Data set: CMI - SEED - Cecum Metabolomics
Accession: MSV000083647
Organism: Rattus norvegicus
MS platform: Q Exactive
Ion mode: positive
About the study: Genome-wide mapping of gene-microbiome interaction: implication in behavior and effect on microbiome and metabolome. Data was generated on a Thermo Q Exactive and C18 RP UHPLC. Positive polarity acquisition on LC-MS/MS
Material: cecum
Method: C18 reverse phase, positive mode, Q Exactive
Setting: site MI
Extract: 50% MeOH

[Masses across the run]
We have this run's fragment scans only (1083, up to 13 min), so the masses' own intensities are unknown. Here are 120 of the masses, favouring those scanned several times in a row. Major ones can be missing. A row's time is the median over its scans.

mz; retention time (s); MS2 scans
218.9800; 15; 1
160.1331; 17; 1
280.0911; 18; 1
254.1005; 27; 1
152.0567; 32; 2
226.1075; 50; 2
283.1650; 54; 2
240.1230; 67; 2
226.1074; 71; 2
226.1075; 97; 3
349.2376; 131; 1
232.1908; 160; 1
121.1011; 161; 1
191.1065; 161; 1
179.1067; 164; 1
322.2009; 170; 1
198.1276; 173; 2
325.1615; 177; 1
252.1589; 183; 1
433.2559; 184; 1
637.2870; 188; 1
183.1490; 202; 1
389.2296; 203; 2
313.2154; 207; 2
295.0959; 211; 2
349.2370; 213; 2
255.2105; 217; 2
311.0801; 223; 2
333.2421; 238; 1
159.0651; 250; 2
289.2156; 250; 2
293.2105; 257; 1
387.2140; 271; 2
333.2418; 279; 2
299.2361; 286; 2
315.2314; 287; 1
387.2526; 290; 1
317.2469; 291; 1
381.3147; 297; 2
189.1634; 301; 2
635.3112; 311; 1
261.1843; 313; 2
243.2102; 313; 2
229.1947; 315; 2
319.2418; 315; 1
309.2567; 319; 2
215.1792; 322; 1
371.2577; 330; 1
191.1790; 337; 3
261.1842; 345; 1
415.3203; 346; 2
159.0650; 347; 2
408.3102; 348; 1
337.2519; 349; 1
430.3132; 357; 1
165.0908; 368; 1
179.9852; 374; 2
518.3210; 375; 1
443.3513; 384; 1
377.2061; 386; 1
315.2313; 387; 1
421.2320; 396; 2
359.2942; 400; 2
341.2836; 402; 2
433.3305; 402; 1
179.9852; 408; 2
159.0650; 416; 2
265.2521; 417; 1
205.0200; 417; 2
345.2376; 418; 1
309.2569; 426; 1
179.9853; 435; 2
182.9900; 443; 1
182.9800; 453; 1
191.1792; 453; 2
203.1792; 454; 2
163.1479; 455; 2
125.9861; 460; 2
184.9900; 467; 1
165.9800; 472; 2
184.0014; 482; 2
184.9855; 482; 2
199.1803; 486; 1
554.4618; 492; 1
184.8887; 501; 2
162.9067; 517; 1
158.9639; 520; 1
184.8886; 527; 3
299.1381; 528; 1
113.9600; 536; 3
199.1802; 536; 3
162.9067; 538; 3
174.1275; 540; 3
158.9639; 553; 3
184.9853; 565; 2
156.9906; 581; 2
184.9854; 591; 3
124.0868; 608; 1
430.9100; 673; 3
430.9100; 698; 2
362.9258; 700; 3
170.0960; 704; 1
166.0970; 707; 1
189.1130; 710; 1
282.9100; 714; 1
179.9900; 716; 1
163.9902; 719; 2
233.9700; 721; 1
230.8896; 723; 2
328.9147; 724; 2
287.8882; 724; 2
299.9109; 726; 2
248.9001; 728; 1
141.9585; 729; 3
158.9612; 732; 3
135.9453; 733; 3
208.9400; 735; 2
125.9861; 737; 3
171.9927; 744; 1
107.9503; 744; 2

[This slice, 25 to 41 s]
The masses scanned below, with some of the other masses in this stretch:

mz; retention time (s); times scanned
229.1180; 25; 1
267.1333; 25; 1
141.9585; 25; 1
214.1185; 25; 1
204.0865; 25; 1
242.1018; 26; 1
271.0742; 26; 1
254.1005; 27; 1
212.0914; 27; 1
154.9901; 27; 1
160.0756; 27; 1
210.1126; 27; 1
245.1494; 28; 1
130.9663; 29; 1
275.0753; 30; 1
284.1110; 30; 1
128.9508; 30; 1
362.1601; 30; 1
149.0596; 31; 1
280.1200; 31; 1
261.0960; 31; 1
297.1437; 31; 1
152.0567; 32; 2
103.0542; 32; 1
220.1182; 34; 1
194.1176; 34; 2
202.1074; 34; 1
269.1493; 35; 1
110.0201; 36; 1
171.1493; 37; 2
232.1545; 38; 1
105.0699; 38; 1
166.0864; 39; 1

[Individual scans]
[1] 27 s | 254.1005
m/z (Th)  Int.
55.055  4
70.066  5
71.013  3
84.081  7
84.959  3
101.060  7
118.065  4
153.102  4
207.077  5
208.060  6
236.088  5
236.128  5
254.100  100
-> Tentative composition C10H17NNaO5+. This ion alone may not settle the call.
Peaks: 254.100: precursor; 236.088: C10H15NNaO4+ loss of H2O; 118.065: C8H8N+; 101.060: C5H9O2+ loss of C5H8NNaO3; 84.081: C5H10N+ loss of C5H7NaO5; 71.013: C3H3O2+ loss of C7H14NNaO3; 70.066: C4H8N+ loss of C6H9NaO5; 55.055: C4H7+ loss of C6H10NNaO5

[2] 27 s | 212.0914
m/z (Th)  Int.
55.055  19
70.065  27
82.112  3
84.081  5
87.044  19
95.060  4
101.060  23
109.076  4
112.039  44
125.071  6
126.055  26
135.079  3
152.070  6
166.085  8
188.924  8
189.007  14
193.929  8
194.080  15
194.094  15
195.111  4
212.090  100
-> C10H14NO4+; most likely C10H13NO4 as [M+H]+. No structure assigned.
Peaks: 212.090: precursor; 166.085: C9H12NO2+ loss of CH2O2; 152.070: C8H10NO2+ loss of C2H4O2; 126.055: C6H8NO2+ loss of C4H6O2; 112.039: C5H6NO2+ loss of C5H8O2; 101.060: C5H9O2+ loss of C5H5NO2; 87.044: C4H7O2+ loss of C6H7NO2; 84.081: C5H10N+ loss of C5H4O4; 70.065: C4H8N+ loss of C6H6O4; 55.055: C4H7+ loss of C6H7NO4

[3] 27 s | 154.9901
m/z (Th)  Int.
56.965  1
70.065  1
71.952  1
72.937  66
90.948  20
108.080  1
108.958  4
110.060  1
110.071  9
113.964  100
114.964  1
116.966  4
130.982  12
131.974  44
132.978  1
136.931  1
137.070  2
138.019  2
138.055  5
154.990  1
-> Reads as inorganic or metal-containing ion.

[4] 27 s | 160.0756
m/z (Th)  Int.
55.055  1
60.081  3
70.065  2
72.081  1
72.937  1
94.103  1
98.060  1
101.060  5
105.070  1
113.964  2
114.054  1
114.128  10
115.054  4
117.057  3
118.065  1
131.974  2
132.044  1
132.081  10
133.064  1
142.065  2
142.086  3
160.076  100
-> C10H10NO+; most likely C10H9NO as [M+H]+. No structure assigned.

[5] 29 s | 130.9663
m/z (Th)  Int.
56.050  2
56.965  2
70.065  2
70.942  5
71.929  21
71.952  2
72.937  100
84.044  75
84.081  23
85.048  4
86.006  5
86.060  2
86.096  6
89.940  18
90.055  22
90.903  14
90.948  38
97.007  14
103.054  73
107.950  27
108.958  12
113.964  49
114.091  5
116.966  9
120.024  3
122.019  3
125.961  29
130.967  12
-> Reads as iron adduct ion (FeC2H5NO2+).

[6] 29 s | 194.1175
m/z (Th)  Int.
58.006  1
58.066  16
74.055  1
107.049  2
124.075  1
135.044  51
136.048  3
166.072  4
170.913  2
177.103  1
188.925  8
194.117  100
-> Tentatively (4-carboxyphenyl)methyl-trimethylazanium, C[N+](C)(C)Cc1ccc(C(=O)O)cc1 (C11H16NO2, [M]+).
Peaks: 194.117: precursor; 135.044: C8H7O2+ loss of C3H9N; 107.049: C7H7O+ loss of C4H9NO; 58.066: C3H8N+ loss of C8H8O2
Structure candidates for C11H16NO2 [M]+, most likely first: (4-carboxyphenyl)methyl-trimethylazanium, C[N+](C)(C)Cc1ccc(C(=O)O)cc1, p=0.56; (3-carboxyphenyl)methyl-trimethylazanium, C[N+](C)(C)Cc1cccc(C(=O)O)c1, p=0.06; other, p=0.38

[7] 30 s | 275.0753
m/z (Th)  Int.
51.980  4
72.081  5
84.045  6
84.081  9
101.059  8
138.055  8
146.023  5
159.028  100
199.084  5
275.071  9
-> [M+Na]+ of C10H12N4O4; a weak lead is Deoxyinosine, O=c1[nH]cnc2c1ncn2C1CC(O)C(CO)O1 or something close to it. Likely class: Purine nucleosides.
Peaks: 159.028: C5H4N4NaO+ loss of C5H8O3; 138.055: C7H8NO2+ loss of C3H4N3NaO2; 101.059: C5H9O2+ loss of C5H3N4NaO2; 84.081: C5H10N+ loss of C5H2N3NaO4; 84.045: C4H6NO+ loss of C6H6N3NaO3; 72.081: C4H10N+
Structure candidates for C10H12N4O4 [M+Na]+, most likely first: Deoxyinosine, O=c1[nH]cnc2c1ncn2C1CC(O)C(CO)O1, p=0.48; other, p=0.52

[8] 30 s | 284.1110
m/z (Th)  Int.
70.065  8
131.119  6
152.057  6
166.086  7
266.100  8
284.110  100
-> C11H19NNaO6+; most likely C11H19NO6 as [M+Na]+. No structure assigned. A better scan would help confirm this.
Peaks: 284.110: precursor; 266.100: C11H17NNaO5+ loss of H2O; 166.086: C9H12NO2+; 70.065: C4H8N+

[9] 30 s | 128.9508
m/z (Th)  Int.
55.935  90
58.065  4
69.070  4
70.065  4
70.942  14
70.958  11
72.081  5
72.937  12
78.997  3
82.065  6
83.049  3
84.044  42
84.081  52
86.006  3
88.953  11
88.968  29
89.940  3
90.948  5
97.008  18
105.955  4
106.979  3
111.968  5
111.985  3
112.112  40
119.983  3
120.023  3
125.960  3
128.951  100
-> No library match. No formula scored well.

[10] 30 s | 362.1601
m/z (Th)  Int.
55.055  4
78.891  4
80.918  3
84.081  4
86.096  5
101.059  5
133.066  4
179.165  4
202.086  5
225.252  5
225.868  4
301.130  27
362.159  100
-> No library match. Ranked ion formulas (unconfirmed): C19H24NO6+, score 0.54. Under C19H24NO6+: assigned ions: 202.086 C12H12NO2+, 101.059 C5H9O2+, 55.055 C4H7+.

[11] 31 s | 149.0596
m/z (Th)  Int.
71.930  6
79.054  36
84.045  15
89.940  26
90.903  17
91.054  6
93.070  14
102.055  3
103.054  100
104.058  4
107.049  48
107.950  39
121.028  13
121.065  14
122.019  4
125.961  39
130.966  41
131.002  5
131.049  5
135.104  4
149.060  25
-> C9H9O2+; most likely C9H8O2 as [M+H]+. No structure assigned.
Peaks: 149.060: precursor; 131.049: C9H7O+ loss of H2O; 121.065: C8H9O+ loss of CO; 121.028: C7H5O2+ loss of C2H4; 107.049: C7H7O+ loss of C2H2O; 103.054: C8H7+ loss of CH2O2; 93.070: C7H9+ loss of C2O2; 91.054: C7H7+ loss of C2H2O2; 79.054: C6H7+ loss of C3H2O2

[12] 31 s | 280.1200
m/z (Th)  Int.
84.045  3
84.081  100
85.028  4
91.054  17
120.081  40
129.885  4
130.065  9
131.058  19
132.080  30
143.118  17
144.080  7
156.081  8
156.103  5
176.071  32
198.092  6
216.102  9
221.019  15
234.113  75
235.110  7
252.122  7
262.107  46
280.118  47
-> Tentative composition C14H18NO5+.
Peaks: 280.118: precursor; 262.107: C14H16NO4+ loss of H2O; 234.113: C13H16NO3+ loss of CH2O2; 216.102: C13H14NO2+ loss of CH2O2 + H2O; 198.092: C13H12NO+; 176.071: C10H10NO2+ loss of C4H8O3; 156.081: C11H10N+ loss of C3H8O5; 144.080: C10H10N+ loss of C4H8O5; 132.080: C9H10N+ loss of C5H8O5; 130.065: C9H8N+ loss of C5H10O5; 120.081: C8H10N+ loss of C6H8O5; 91.054: C7H7+ loss of C7H11NO5; 85.028: C4H5O2+ loss of C10H13NO3; 84.081: C5H10N+ loss of C9H8O5

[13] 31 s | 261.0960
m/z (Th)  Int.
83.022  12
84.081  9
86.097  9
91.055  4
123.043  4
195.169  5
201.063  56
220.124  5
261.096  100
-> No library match. No formula scored well. Fragments with one fitting formula: 86.097 C5H12N+, 84.081 C5H10N+. Possible markers: 86.097 (leucine or isoleucine immonium), 84.081 (lysine or pipecolate immonium).

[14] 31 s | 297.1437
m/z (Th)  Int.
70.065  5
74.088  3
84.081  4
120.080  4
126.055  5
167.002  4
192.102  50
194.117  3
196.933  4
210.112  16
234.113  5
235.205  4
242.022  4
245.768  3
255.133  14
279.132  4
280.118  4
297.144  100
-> C14H21N2O5+; most likely C14H20N2O5 as [M+H]+. No structure assigned. Likely class: Carboxylic acids and derivatives. A better scan would help confirm this.
Peaks: 297.144: precursor; 280.118: C14H18NO5+ loss of NH3; 255.133: C12H19N2O4+ loss of C2H2O; 234.113: C13H16NO3+ loss of CH5NO2; 210.112: C11H16NO3+ loss of C3H5NO2; 194.117: C11H16NO2+ loss of C3H5NO3; 192.102: C11H14NO2+ loss of C3H7NO3; 126.055: C6H8NO2+ loss of C8H13NO3; 120.080: C8H10N+ loss of C6H11NO5; 84.081: C5H10N+; 70.065: C4H8N+
Structure candidates for C14H20N2O5 [M+H]+, most likely first: CC(=O)NC(CCCCn1cc(O)c(=O)cc1C)C(=O)O (in silico), p=0.07; CC(=O)NC(CCCCn1ccc(=O)c(O)c1C)C(=O)O (in silico), p=0.05; CC(=O)NC(CCCCNCC(=O)c1ccco1)C(=O)O (in silico), p=0.04; other, p=0.84

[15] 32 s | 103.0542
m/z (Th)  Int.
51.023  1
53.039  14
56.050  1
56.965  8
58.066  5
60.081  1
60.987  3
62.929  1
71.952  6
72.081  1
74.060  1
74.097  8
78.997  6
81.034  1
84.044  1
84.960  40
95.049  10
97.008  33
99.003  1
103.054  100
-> Composition C8H7+; not identified further. A better scan would help confirm this.

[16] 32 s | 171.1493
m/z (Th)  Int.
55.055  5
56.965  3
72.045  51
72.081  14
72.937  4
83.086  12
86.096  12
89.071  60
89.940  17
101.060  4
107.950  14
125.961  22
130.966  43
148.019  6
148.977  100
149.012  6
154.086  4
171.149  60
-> Tentative composition C9H19N2O+.

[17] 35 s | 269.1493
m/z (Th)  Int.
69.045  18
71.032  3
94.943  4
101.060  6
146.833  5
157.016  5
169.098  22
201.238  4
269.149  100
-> Tentative composition C13H21N2O4+. This ion alone may not settle the call.
Peaks: 269.149: precursor; 169.098: C8H13N2O2+ loss of C5H8O2; 101.060: C5H9O2+ loss of C8H12N2O2; 69.045: C3H5N2+

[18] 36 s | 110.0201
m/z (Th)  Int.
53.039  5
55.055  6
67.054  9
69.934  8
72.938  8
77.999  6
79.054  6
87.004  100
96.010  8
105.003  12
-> Reads as inorganic or metal-containing ion. A better scan would help confirm this.

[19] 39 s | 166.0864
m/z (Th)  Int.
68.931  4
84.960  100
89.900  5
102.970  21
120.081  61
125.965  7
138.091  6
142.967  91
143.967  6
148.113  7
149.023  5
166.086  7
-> Composition C9H12NO2+; not identified further. Much of the strong signal is not assigned to this ion.

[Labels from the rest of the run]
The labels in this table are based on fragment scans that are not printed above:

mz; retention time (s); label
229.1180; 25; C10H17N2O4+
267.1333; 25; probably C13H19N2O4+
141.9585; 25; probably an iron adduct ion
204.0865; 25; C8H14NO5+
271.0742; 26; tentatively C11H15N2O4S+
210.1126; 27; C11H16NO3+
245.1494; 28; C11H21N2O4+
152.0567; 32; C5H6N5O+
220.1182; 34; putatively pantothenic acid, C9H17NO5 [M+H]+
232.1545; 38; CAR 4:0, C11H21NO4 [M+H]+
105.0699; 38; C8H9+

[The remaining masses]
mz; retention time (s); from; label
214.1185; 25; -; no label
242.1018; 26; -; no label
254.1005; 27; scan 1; tentatively C10H17NNaO5+
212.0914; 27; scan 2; probably C10H13NO4 [M+H]+
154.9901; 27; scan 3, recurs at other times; probably an inorganic or metal-containing ion (perhaps background, or a peak's tail)
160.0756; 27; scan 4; probably C10H9NO [M+H]+
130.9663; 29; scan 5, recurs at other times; probably an iron adduct ion (perhaps background, or a peak's tail)
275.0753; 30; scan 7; tentatively Deoxyinosine or an isomer, C10H12N4O4 [M+Na]+
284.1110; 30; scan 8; probably C11H19NO6 [M+Na]+
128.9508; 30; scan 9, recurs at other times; no label (perhaps background, or a peak's tail)
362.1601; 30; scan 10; no label
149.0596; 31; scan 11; probably C9H8O2 [M+H]+
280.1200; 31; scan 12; tentatively C14H18NO5+
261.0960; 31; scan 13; no label
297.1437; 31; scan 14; probably C14H20N2O5 [M+H]+
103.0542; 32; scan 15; probably C8H7+
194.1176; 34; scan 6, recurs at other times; tentatively (4-carboxyphenyl)methyl-trimethylazanium, C11H16NO2 [M]+, usually a lab contaminant (perhaps background, or a peak's tail)
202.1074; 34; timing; probably [M+H-H2O]+ of the molecule that gives 220.1182 (putatively pantothenic acid)
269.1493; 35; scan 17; tentatively C13H21N2O4+
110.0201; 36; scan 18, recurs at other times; probably an inorganic or metal-containing ion (perhaps background, or a peak's tail)
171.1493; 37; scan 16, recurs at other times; tentatively C9H19N2O+ (perhaps background, or a peak's tail)
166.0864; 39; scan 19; probably C9H12NO2+ (the spectrum may be mixed)

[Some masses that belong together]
- At 34 s, 2 masses probably come from one molecule, putatively pantothenic acid (C9H17NO5): 220.1182 [M+H]+ and 202.1074 [M+H-H2O]+.